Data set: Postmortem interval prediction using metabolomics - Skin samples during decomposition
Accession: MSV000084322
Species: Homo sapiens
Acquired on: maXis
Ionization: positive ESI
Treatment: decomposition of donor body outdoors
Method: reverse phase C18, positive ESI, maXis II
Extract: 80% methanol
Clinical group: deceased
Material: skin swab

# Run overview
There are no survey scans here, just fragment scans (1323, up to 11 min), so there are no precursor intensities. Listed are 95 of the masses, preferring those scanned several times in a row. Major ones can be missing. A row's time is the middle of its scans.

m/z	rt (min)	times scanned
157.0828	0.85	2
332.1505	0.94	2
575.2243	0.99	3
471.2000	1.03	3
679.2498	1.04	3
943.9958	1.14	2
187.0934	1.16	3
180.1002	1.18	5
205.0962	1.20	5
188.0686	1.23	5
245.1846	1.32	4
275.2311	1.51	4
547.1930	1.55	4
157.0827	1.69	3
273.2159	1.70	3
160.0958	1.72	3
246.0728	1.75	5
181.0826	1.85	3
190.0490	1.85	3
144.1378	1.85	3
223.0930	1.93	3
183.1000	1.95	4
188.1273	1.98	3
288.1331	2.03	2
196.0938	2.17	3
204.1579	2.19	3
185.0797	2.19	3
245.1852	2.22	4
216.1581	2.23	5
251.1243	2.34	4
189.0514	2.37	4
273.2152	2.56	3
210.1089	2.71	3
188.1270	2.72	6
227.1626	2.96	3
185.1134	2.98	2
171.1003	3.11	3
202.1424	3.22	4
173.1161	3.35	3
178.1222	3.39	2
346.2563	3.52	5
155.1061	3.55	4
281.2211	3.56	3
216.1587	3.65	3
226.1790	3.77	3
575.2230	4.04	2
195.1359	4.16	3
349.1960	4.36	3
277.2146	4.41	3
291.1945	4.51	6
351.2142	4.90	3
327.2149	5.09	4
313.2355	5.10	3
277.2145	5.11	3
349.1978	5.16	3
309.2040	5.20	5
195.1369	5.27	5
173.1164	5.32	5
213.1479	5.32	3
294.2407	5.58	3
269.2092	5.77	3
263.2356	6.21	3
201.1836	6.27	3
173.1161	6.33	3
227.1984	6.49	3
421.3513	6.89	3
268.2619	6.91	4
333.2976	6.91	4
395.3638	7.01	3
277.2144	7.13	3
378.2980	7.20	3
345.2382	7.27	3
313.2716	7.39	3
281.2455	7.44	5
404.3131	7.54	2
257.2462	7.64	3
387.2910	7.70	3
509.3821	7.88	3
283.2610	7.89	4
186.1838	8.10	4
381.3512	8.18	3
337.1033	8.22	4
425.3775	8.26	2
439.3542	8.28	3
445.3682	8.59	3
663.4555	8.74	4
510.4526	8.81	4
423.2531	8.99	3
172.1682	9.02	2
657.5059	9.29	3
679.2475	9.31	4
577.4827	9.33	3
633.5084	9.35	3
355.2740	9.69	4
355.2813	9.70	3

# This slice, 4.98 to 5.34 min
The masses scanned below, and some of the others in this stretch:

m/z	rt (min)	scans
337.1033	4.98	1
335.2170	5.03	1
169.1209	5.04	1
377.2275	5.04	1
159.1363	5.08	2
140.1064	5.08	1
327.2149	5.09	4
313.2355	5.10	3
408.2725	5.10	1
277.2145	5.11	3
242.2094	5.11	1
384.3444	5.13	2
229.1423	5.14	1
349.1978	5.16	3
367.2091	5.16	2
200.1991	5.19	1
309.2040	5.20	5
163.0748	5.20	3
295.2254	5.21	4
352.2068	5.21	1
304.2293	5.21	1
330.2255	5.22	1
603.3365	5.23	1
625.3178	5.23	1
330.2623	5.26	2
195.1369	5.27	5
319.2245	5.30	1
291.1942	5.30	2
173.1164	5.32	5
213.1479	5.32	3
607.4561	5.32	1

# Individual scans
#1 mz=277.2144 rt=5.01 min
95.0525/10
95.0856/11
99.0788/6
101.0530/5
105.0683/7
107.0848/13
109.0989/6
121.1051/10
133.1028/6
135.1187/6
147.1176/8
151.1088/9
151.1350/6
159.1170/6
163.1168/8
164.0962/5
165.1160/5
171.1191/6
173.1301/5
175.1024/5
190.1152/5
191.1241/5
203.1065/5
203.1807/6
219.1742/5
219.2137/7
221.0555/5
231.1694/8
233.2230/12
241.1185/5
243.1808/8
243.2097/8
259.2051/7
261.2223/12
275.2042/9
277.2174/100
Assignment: Tentative composition C18H29O2+.

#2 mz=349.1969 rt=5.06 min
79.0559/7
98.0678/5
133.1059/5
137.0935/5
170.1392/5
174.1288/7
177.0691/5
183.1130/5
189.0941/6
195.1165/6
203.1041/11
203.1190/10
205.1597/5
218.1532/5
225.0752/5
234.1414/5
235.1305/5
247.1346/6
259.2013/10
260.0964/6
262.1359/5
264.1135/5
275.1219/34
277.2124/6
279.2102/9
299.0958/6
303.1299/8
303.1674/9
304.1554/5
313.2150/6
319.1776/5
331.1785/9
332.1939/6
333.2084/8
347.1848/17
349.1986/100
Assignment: Tentative composition C20H29O5+. This scan alone may not settle the call.

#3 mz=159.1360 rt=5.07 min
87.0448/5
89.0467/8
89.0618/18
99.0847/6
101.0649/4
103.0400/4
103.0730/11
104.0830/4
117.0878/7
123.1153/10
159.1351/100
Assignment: Neutral losses: 2 H2O to 123.1153, C4H8 to 103.0730. By mass alone: 104.0830 C3H10N3O+. No confident formula. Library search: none.

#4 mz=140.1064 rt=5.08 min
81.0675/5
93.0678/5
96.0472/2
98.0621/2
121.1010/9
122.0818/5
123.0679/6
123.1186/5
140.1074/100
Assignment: Tentative composition C8H14NO+. This scan alone may not settle the call.

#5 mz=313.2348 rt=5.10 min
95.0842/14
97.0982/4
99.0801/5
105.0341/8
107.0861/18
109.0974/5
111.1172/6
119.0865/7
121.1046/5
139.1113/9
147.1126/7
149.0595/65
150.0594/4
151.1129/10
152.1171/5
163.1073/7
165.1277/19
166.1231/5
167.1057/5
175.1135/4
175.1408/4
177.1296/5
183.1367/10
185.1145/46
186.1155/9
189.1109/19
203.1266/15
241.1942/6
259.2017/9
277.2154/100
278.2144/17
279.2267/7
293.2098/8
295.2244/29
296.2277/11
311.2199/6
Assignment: Tentative composition C18H33O4+.
Peaks:
295.2244 C18H31O3+ (loss of H2O)
277.2154 C18H29O2+ (loss of 2 H2O)
241.1942 C18H25+
203.1266 C10H19O4+
189.1109 C9H17O4+
183.1367 C11H19O2+
167.1057 C10H15O2+
165.1277 C11H17O+
151.1129 C10H15O+
149.0595 C9H9O2+
139.1113 C9H15O+
119.0865 C9H11+
111.1172 C8H15+
107.0861 C8H11+
105.0341 C7H5O+
99.0801 C6H11O+
95.0842 C7H11+

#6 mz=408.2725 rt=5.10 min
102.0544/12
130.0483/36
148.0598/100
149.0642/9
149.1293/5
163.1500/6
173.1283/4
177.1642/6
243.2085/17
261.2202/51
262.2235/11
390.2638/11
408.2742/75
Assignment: Ion C23H38NO5+, likely [M+H]+ of C23H37NO5; structure open. Likely class: Carboxylic acids and derivatives.
Peaks:
408.2742 C23H38NO5+ (precursor)
390.2638 C23H36NO4+ (loss of H2O)
261.2202 C18H29O+
243.2085 C18H27+
177.1642 C13H21+
163.1500 C12H19+
148.0598 C5H10NO4+
130.0483 C5H8NO3+
102.0544 C4H8NO2+

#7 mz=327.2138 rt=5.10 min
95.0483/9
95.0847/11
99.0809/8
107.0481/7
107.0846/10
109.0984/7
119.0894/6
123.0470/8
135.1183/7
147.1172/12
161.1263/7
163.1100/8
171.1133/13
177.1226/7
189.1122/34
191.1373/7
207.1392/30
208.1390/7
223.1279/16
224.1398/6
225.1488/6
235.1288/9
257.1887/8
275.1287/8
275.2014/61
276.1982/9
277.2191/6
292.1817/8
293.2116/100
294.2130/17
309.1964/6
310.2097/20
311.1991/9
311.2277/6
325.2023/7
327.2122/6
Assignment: Tentative composition C18H31O5+.

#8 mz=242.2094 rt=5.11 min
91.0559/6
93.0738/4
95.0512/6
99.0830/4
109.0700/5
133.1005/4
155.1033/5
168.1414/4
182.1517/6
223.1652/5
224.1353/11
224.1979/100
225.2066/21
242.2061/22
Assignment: Tentative composition C14H28NO2+.

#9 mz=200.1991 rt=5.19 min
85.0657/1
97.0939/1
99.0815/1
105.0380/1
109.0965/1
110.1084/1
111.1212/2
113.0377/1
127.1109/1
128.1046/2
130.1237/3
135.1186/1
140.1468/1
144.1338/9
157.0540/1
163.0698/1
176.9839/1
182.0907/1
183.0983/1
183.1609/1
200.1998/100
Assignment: Tentative composition C12H26NO+. This scan alone may not settle the call.

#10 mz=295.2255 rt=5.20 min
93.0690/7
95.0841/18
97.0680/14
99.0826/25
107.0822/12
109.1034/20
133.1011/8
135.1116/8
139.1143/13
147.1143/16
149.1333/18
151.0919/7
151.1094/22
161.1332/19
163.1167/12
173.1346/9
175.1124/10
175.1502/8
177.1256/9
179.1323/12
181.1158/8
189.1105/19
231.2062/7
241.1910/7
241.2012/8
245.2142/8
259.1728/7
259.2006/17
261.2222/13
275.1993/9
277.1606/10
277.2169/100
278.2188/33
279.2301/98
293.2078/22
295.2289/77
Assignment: Ion formula C18H31O3+; adduct and structure open.

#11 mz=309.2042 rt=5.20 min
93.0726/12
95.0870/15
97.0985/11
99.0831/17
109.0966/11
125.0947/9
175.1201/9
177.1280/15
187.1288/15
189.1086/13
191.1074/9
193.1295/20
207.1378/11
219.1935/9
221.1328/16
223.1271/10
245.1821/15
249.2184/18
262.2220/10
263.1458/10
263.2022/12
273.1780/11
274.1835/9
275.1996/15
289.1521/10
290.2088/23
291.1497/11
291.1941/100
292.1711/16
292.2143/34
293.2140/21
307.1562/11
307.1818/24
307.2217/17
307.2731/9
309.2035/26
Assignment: Tentative composition C18H29O4+. This scan alone may not settle the call. Some main peaks are unassigned, so the spectrum may be mixed.

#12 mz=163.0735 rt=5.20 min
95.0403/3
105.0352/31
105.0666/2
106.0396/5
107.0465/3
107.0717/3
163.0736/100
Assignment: Tentative composition C10H11O2+. This scan alone may not settle the call.
Peaks:
163.0736 C10H11O2+ (precursor)
105.0352 C7H5O+ (loss of C3H6O)
Possible structures for C10H10O2 [M+H]+ (probability):
Benzoylacetone, CC(=O)CC(=O)c1ccccc1: 0.30
Allyl benzoate, C=CCOC(=O)c1ccccc1: 0.13
not listed: 0.57

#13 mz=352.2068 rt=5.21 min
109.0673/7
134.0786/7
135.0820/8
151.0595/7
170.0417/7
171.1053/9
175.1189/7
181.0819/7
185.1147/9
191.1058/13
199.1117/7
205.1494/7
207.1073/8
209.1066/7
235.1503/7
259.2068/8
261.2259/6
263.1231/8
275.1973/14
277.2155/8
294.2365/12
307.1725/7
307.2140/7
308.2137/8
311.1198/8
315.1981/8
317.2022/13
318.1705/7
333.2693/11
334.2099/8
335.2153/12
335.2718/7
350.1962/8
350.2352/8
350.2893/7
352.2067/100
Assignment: Ion formula C17H31NNaO5+; adduct and structure open. This ion alone may not settle the call.

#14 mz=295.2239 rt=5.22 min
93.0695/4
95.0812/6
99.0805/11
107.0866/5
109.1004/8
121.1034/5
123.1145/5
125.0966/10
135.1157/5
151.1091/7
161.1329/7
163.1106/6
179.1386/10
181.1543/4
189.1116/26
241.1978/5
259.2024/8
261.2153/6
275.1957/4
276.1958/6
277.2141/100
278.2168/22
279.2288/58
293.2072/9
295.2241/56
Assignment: Ion C18H31O3+, likely [M+H]+ of C18H30O3; structure open. Likely class: Fatty Acyls.
Peaks:
295.2241 C18H31O3+ (precursor)
277.2141 C18H29O2+ (loss of H2O)
241.1978 C18H25+ (loss of 3 H2O)
163.1106 C11H15O+
161.1329 C12H17+
135.1157 C10H15+
125.0966 C8H13O+
109.1004 C8H13+
107.0866 C8H11+
99.0805 C6H11O+
93.0695 C7H9+

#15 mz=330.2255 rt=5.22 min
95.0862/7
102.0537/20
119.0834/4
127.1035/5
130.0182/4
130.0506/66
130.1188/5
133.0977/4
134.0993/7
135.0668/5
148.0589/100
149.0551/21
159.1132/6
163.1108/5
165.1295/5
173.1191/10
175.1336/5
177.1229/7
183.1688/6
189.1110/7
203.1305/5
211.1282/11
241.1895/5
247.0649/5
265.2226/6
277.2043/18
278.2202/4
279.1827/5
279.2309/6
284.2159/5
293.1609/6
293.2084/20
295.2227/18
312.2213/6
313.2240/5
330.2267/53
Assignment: [M+H]+ of C17H31NO5; a weak lead is glutamate dodecanoic acid, CCCCCCCCCCCC(=O)NC(CCC(=O)O)C(=O)O or something close to it. Likely class: Carboxylic acids and derivatives.
Peaks:
330.2267 C17H32NO5+ (precursor)
189.1110 C9H17O4+
175.1336 C9H19O3+
173.1191 C9H17O3+
163.1108 C11H15O+
148.0589 C5H10NO4+
135.0668 C5H11O4+
130.0506 C5H8NO3+
102.0537 C4H8NO2+
95.0862 C7H11+
Possible structures for C17H31NO5 [M+H]+ (probability):
glutamate dodecanoic acid, CCCCCCCCCCCC(=O)NC(CCC(=O)O)C(=O)O: 0.43
not listed: 0.57

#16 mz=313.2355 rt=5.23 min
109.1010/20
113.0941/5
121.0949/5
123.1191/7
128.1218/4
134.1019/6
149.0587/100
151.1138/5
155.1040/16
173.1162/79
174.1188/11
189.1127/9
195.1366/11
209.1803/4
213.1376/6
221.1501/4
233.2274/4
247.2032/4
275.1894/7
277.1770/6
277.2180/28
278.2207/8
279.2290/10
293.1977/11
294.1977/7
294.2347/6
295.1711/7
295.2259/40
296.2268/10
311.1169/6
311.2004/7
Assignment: Tentative composition C18H33O4+.
Peaks:
295.2259 C18H31O3+ (loss of H2O)
277.2180 C18H29O2+ (loss of 2 H2O)
247.2032 C17H27O+
233.2274 C17H29+ (loss of CH4O4)
195.1366 C12H19O2+
189.1127 C9H17O4+
173.1162 C9H17O3+
149.0587 C9H9O2+
109.1010 C8H13+

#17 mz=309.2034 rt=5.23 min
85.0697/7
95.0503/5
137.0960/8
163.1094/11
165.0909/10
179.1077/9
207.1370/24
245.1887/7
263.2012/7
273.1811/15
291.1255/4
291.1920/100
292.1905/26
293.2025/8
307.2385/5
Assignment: Tentative composition C18H29O4+. This scan alone may not settle the call.

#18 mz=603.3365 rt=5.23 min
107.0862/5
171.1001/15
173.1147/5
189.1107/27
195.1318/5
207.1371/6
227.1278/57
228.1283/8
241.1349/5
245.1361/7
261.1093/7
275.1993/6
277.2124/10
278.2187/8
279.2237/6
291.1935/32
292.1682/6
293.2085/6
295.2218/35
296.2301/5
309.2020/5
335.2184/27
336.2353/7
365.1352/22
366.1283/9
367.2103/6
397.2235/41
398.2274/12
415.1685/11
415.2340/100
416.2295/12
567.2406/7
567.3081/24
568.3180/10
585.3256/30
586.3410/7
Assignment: Tentative composition C30H51O12+.
Peaks:
585.3256 C30H49O11+ (loss of H2O)
415.2340 C21H35O8+
397.2235 C21H33O7+
367.2103 C20H31O6+
335.2184 C20H31O4+
293.2085 C18H29O3+
291.1935 C18H27O3+
275.1993 C18H27O2+
245.1361 C12H21O5+
227.1278 C12H19O4+
207.1371 C13H19O2+
189.1107 C9H17O4+
171.1001 C9H15O3+
107.0862 C8H11+

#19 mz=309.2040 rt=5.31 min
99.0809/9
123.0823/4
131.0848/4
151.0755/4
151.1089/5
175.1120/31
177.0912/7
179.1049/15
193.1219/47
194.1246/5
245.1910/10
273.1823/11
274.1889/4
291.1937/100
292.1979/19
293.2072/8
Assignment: Tentatively the lipid FA 18:4;O2 (C18H28O4, [M+H]+). This scan alone may not settle the call.
Peaks:
291.1937 C18H27O3+ (loss of H2O)
273.1823 C18H25O2+ (loss of 2 H2O)
245.1910 C17H25O+ (loss of CH2O2 + H2O)
193.1219 C12H17O2+
179.1049 C11H15O2+
177.0912 C11H13O2+
175.1120 C12H15O+
151.0755 C9H11O2+
131.0848 C10H11+
99.0809 C6H11O+

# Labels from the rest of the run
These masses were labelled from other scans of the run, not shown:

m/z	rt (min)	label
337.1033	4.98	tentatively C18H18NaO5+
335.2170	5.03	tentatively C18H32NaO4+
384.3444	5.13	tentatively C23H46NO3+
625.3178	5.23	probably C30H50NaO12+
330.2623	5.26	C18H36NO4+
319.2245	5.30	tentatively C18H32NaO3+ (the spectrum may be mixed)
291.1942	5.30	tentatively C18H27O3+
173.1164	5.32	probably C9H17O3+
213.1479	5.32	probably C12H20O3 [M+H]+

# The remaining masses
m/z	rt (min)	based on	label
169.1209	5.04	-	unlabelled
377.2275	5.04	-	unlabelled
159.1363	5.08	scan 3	unlabelled
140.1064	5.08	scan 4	tentatively C8H14NO+
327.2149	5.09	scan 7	tentatively C18H31O5+
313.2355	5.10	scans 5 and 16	tentatively C18H33O4+
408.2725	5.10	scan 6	probably C23H37NO5 [M+H]+
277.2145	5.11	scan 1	tentatively C18H29O2+
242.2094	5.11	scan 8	tentatively C14H28NO2+
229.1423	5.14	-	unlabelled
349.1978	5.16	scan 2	tentatively C20H29O5+
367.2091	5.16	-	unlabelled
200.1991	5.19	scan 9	tentatively C12H26NO+
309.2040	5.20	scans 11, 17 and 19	tentatively FA 18:4;O2, C18H28O4 [M+H]+
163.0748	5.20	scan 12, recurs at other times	tentatively C10H11O2+ (perhaps background, or a peak's tail)
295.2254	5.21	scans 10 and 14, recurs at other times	probably C18H30O3 [M+H]+ (perhaps background, or a peak's tail)
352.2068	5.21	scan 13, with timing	probably [M+Na]+ of the molecule that gives 330.2255 (tentatively glutamate dodecanoic acid or an isomer)
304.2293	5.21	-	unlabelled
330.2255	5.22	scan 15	tentatively glutamate dodecanoic acid or an isomer, C17H31NO5 [M+H]+
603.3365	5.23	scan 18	tentatively C30H51O12+
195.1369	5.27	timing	probably [M+H-H2O]+ of the molecule that gives 213.1479 (C12H20O3)
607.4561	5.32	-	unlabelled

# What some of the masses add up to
- At 5.22 min, 2 masses probably come from one molecule, tentatively glutamate dodecanoic acid or an isomer (C17H31NO5): 330.2255 [M+H]+ and 352.2068 [M+Na]+.
- At 5.32 min, 2 masses probably come from one molecule, C12H20O3: 213.1479 [M+H]+ and 195.1369 [M+H-H2O]+.